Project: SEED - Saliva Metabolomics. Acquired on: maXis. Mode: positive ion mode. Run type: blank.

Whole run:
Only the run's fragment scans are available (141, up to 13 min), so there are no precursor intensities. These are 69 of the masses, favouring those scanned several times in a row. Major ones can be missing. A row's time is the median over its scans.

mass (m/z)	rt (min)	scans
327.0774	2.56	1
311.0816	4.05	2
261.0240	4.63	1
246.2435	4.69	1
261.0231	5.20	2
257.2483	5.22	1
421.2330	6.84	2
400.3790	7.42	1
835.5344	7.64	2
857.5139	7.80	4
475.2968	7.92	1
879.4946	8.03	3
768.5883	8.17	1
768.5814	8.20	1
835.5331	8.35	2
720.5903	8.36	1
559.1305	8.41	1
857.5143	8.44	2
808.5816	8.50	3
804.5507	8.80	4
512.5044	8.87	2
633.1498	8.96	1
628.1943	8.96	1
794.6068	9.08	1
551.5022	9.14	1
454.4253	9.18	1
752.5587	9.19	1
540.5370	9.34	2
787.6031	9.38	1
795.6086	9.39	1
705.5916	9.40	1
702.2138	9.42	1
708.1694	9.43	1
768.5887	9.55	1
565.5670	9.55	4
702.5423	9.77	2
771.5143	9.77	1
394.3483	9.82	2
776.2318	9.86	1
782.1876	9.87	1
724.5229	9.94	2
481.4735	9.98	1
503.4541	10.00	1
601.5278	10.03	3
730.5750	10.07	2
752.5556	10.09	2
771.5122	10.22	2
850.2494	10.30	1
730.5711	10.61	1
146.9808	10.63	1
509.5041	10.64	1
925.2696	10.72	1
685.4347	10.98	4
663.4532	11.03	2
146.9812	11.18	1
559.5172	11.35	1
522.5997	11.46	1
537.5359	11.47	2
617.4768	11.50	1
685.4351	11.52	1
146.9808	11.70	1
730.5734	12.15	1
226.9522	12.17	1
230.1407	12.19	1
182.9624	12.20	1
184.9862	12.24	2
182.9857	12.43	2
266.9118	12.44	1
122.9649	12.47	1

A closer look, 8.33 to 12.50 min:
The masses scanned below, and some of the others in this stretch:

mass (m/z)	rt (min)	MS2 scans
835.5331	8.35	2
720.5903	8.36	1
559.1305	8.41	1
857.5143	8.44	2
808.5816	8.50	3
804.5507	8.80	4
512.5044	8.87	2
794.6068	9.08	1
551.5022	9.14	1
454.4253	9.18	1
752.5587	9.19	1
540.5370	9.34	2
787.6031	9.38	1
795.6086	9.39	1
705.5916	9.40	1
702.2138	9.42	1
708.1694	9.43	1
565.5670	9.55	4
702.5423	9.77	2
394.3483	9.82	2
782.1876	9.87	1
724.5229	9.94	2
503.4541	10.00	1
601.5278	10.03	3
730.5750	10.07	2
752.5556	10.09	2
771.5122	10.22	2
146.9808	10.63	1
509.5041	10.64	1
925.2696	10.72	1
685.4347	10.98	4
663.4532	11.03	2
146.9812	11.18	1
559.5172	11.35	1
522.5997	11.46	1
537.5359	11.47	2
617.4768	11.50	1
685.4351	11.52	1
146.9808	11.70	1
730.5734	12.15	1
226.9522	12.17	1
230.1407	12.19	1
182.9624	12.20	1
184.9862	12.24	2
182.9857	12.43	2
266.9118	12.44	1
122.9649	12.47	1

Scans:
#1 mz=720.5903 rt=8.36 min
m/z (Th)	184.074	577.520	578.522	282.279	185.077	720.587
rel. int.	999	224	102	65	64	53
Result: Level 3: PC O-32:0 | C40H82NO7P | [M+H]+.
Annotated peaks: m/z 282.279 C18H36NO+ | m/z 577.520 C37H69O4+ | m/z 720.587 C40H83NO7P+ precursor

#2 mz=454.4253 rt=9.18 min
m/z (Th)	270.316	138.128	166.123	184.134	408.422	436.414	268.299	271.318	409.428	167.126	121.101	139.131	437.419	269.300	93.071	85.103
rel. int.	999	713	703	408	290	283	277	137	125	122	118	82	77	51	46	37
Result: [M+H]+ of C28H55NO3; a weak lead is 10-(octadecylamino)-10-oxodecanoic acid, CCCCCCCCCCCCCCCCCCNC(=O)CCCCCCCCC(=O)O or something close to it. Class: Fatty Acyls.
Annotated peaks: m/z 93.071 C7H9+ | m/z 121.101 C9H13+ | m/z 138.128 C9H16N+ | m/z 166.123 C10H16NO+ | m/z 184.134 C10H18NO2+ | m/z 268.299 C18H38N+ loss of C10H18O3 | m/z 270.316 C18H40N+ loss of C10H16O3 | m/z 408.422 C27H54NO+ loss of CH2O2 | m/z 436.414 C28H54NO2+ loss of H2O

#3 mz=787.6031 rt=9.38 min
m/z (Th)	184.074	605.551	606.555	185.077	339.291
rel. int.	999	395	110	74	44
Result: Composition C44H85NO8P+; not identified further. Class: Glycerophospholipids. The selected precursor is its M+1 isotope peak.

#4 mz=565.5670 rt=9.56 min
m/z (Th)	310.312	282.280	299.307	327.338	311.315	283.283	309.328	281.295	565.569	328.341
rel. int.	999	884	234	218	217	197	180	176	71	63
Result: Likely N-[2-(hexadecanoylamino)ethyl]octadecanamide, CCCCCCCCCCCCCCCCCC(=O)NCCNC(=O)CCCCCCCCCCCCCCC or a close isomer (C36H72N2O2, [M+H]+). Class: Fatty Acyls.
Annotated peaks: m/z 281.295 C18H37N2+ | m/z 282.280 C18H36NO+ | m/z 299.307 C18H39N2O+ | m/z 309.328 C20H41N2+ | m/z 310.312 C20H40NO+ | m/z 327.338 C20H43N2O+ | m/z 565.569 C36H73N2O2+ precursor

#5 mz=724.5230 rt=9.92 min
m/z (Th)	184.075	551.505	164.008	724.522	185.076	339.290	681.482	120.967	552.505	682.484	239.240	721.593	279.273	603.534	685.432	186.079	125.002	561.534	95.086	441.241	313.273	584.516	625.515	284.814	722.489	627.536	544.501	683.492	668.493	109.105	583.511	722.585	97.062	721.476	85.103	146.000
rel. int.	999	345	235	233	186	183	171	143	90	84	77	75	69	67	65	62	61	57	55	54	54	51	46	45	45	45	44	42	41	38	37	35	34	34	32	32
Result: Composition C41H75NO7P+; not identified further. Class: Glycerophospholipids. This scan alone may not settle the call.
Annotated peaks: m/z 95.086 C7H11+ | m/z 313.273 C19H37O3+ | m/z 339.290 C21H39O3+ | m/z 441.241 C23H38O6P+ | m/z 551.505 C35H67O4+ loss of C6H8NO3P | m/z 584.516 C35H71NO3P+ loss of C6H4O4 | m/z 603.534 C39H71O4+ loss of C2H4NO3P | m/z 625.515 C41H69O4+ | m/z 627.536 C41H71O4+ loss of H4NO3P | m/z 681.482 C39H70O7P+ loss of C2H5N | m/z 724.522 C41H75NO7P+ precursor

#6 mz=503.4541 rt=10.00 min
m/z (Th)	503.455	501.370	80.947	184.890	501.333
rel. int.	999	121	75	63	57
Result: Composition C30H60N2NaO2+; not identified further. This ion alone may not settle the call.

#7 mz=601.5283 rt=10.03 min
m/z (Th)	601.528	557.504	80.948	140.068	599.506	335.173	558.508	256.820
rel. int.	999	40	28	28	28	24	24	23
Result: Likely inorganic or metal-containing ion. This scan alone may not settle the call.

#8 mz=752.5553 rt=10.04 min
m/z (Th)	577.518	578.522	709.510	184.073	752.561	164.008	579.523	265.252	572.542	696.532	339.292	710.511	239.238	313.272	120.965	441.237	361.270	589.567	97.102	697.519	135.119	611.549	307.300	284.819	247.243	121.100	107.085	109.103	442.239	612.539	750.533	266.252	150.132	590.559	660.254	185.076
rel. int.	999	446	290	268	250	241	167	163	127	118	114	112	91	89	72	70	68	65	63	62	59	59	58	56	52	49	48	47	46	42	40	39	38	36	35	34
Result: Tentative composition C43H79NO7P+. This scan alone may not settle the call.
Annotated peaks: m/z 97.102 C7H13+ | m/z 107.085 C8H11+ | m/z 109.103 C8H13+ | m/z 121.100 C9H13+ | m/z 239.238 C16H31O+ | m/z 247.243 C18H31+ | m/z 265.252 C18H33O+ | m/z 307.300 C21H39O+ | m/z 313.272 C19H37O3+ | m/z 339.292 C21H39O3+ | m/z 441.237 C23H38O6P+ | m/z 442.239 C22H37NO6P+ | m/z 572.542 C38H70NO2+ loss of C5H9O5P | m/z 577.518 C37H69O4+ loss of C6H10NO3P | m/z 612.539 C40H70NO3+ loss of C3H9O4P | m/z 696.532 C40H75NO6P+ loss of C3H4O | m/z 697.519 C40H74O7P+ loss of C3H5N | m/z 752.561 C43H79NO7P+ precursor

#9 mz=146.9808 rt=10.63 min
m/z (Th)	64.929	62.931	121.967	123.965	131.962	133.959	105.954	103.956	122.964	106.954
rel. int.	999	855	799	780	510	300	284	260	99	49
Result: Likely inorganic or metal-containing ion.

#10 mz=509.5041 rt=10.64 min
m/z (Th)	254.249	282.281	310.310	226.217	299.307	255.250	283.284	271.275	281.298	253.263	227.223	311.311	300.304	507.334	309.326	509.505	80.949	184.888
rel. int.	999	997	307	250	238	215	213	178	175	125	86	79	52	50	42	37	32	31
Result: [M+H]+ of C32H64N2O2; a weak lead is N-[2-(tetradecanoylamino)ethyl]hexadecanamide, CCCCCCCCCCCCCCCC(=O)NCCNC(=O)CCCCCCCCCCCCC or something close to it. Class: Fatty Acyls.
Annotated peaks: m/z 226.217 C14H28NO+ | m/z 253.263 C16H33N2+ | m/z 254.249 C16H32NO+ | m/z 271.275 C16H35N2O+ | m/z 281.298 C18H37N2+ | m/z 282.281 C18H36NO+ | m/z 299.307 C18H39N2O+ | m/z 309.326 C20H41N2+ | m/z 310.310 C20H40NO+ loss of C12H25NO | m/z 509.505 C32H65N2O2+ precursor

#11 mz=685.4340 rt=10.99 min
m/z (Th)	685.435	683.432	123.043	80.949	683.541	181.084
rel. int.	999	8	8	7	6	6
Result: Tentative composition C42H63NaO4P+. This ion alone may not settle the call.

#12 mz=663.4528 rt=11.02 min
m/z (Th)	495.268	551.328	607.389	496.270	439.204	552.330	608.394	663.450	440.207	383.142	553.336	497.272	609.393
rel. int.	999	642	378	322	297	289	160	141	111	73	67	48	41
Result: Putatively Tris(2,4-di-tert-butylphenyl)phosphate (C42H63O4P, [M+H]+): CC(C)(C)c1ccc(OP(=O)(Oc2ccc(C(C)(C)C)cc2C(C)(C)C)Oc2ccc(C(C)(C)C)cc2C(C)(C)C)c(C(C)(C)C)c1. Compound class: Organic phosphoric acids and derivatives.
Annotated peaks: m/z 383.142 C22H24O4P+ | m/z 439.204 C26H32O4P+ | m/z 495.268 C30H40O4P+ loss of C12H24 | m/z 551.328 C34H48O4P+ loss of C8H16 | m/z 607.389 C38H56O4P+ loss of C4H8 | m/z 663.450 C42H64O4P+ precursor

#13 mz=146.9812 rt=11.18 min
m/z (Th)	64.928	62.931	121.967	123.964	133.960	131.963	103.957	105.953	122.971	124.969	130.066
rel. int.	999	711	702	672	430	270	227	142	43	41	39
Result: Likely inorganic or metal-containing ion.

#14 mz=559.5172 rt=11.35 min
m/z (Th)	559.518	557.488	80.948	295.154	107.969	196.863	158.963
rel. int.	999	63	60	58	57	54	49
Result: Likely inorganic or metal-containing ion. This scan alone may not settle the call.

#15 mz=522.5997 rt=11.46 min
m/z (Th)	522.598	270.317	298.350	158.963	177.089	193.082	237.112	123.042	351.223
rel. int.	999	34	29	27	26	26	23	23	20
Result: Tentative composition C36H76N+.

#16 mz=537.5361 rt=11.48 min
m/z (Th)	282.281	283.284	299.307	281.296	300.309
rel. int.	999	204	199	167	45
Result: [M+H]+ of C34H68N2O2; a weak lead is N-[2-(hexadecanoylamino)ethyl]hexadecanamide, CCCCCCCCCCCCCCCC(=O)NCCNC(=O)CCCCCCCCCCCCCCC or something close to it. Class: Fatty Acyls.
Annotated peaks: m/z 281.296 C18H37N2+ | m/z 282.281 C18H36NO+ | m/z 299.307 C18H39N2O+

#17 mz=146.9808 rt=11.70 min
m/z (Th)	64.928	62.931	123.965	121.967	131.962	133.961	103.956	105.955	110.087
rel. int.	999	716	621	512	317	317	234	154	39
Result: Likely inorganic or metal-containing ion.

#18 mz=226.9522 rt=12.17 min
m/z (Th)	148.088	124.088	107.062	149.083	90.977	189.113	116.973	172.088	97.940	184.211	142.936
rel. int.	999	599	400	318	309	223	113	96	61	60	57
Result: Likely salt cluster ion. This scan alone may not settle the call.

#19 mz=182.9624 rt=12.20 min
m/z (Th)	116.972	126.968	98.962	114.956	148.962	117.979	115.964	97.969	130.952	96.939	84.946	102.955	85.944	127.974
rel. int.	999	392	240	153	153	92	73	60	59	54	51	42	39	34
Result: Likely inorganic or metal-containing ion.

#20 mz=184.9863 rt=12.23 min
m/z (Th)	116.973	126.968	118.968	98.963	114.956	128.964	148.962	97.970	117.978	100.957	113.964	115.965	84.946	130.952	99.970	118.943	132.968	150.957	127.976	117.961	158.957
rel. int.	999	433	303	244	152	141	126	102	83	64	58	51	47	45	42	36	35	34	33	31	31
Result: Likely inorganic or metal-containing ion.

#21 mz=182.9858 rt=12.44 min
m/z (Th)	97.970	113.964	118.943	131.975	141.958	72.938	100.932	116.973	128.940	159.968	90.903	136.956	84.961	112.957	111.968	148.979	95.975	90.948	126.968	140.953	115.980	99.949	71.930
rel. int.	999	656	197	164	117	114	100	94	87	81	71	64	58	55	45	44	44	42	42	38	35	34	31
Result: Likely inorganic or metal-containing ion.

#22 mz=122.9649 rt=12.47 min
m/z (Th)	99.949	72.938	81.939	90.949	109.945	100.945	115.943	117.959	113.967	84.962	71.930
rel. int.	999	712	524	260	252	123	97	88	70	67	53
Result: Likely inorganic or metal-containing ion.

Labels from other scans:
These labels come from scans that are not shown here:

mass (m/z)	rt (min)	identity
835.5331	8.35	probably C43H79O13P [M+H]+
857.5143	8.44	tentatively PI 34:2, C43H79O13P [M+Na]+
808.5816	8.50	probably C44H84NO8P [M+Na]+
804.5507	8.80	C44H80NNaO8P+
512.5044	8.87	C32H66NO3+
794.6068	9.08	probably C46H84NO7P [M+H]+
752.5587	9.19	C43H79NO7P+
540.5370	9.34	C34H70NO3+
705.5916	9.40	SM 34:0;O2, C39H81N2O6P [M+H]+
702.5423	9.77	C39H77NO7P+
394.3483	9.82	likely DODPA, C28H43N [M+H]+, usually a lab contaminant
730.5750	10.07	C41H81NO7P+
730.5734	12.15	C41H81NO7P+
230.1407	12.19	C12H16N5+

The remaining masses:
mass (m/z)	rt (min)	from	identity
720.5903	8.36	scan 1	PC O-32:0, C40H82NO7P [M+H]+
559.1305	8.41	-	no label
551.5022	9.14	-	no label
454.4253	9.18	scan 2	tentatively 10-(octadecylamino)-10-oxodecanoic acid or an isomer, C28H55NO3 [M+H]+, usually a lab contaminant
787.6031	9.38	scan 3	perhaps an isotope peak of C44H85NO8P+
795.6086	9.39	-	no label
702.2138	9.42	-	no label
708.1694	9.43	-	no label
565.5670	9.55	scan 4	likely N-[2-(hexadecanoylamino)ethyl]octadecanamide or an isomer, C36H72N2O2 [M+H]+, usually a lab contaminant
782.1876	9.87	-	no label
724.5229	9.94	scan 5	probably C41H75NO7P+
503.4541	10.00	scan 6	probably C30H60N2NaO2+
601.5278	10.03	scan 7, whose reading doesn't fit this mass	no label
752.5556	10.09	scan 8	tentatively C43H79NO7P+
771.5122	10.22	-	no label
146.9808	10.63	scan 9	probably an inorganic or metal-containing ion
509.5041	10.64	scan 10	tentatively N-[2-(tetradecanoylamino)ethyl]hexadecanamide or an isomer, C32H64N2O2 [M+H]+, usually a lab contaminant
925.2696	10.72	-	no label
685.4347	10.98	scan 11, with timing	probably [M+Na]+ of the molecule that gives 663.4532 (putatively Tris(2,4-di-tert-butylphenyl)phosphate), usually a lab contaminant
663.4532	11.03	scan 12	putatively Tris(2,4-di-tert-butylphenyl)phosphate, C42H63O4P [M+H]+, usually a lab contaminant
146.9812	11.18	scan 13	probably an inorganic or metal-containing ion
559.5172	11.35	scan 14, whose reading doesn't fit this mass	no label
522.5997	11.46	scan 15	tentatively C36H76N+
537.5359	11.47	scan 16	tentatively N-[2-(hexadecanoylamino)ethyl]hexadecanamide or an isomer, C34H68N2O2 [M+H]+, usually a lab contaminant
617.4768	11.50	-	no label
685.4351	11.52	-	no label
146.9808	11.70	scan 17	probably an inorganic or metal-containing ion
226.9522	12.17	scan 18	probably a salt cluster ion
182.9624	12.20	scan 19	probably an inorganic or metal-containing ion
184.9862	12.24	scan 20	probably an inorganic or metal-containing ion
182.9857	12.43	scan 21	probably an inorganic or metal-containing ion
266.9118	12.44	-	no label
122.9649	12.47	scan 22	probably an inorganic or metal-containing ion

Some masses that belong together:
- At 11.03 min, 2 masses probably come from one molecule, putatively Tris(2,4-di-tert-butylphenyl)phosphate (C42H63O4P), usually a lab contaminant: 663.4532 [M+H]+ and 685.4347 [M+Na]+.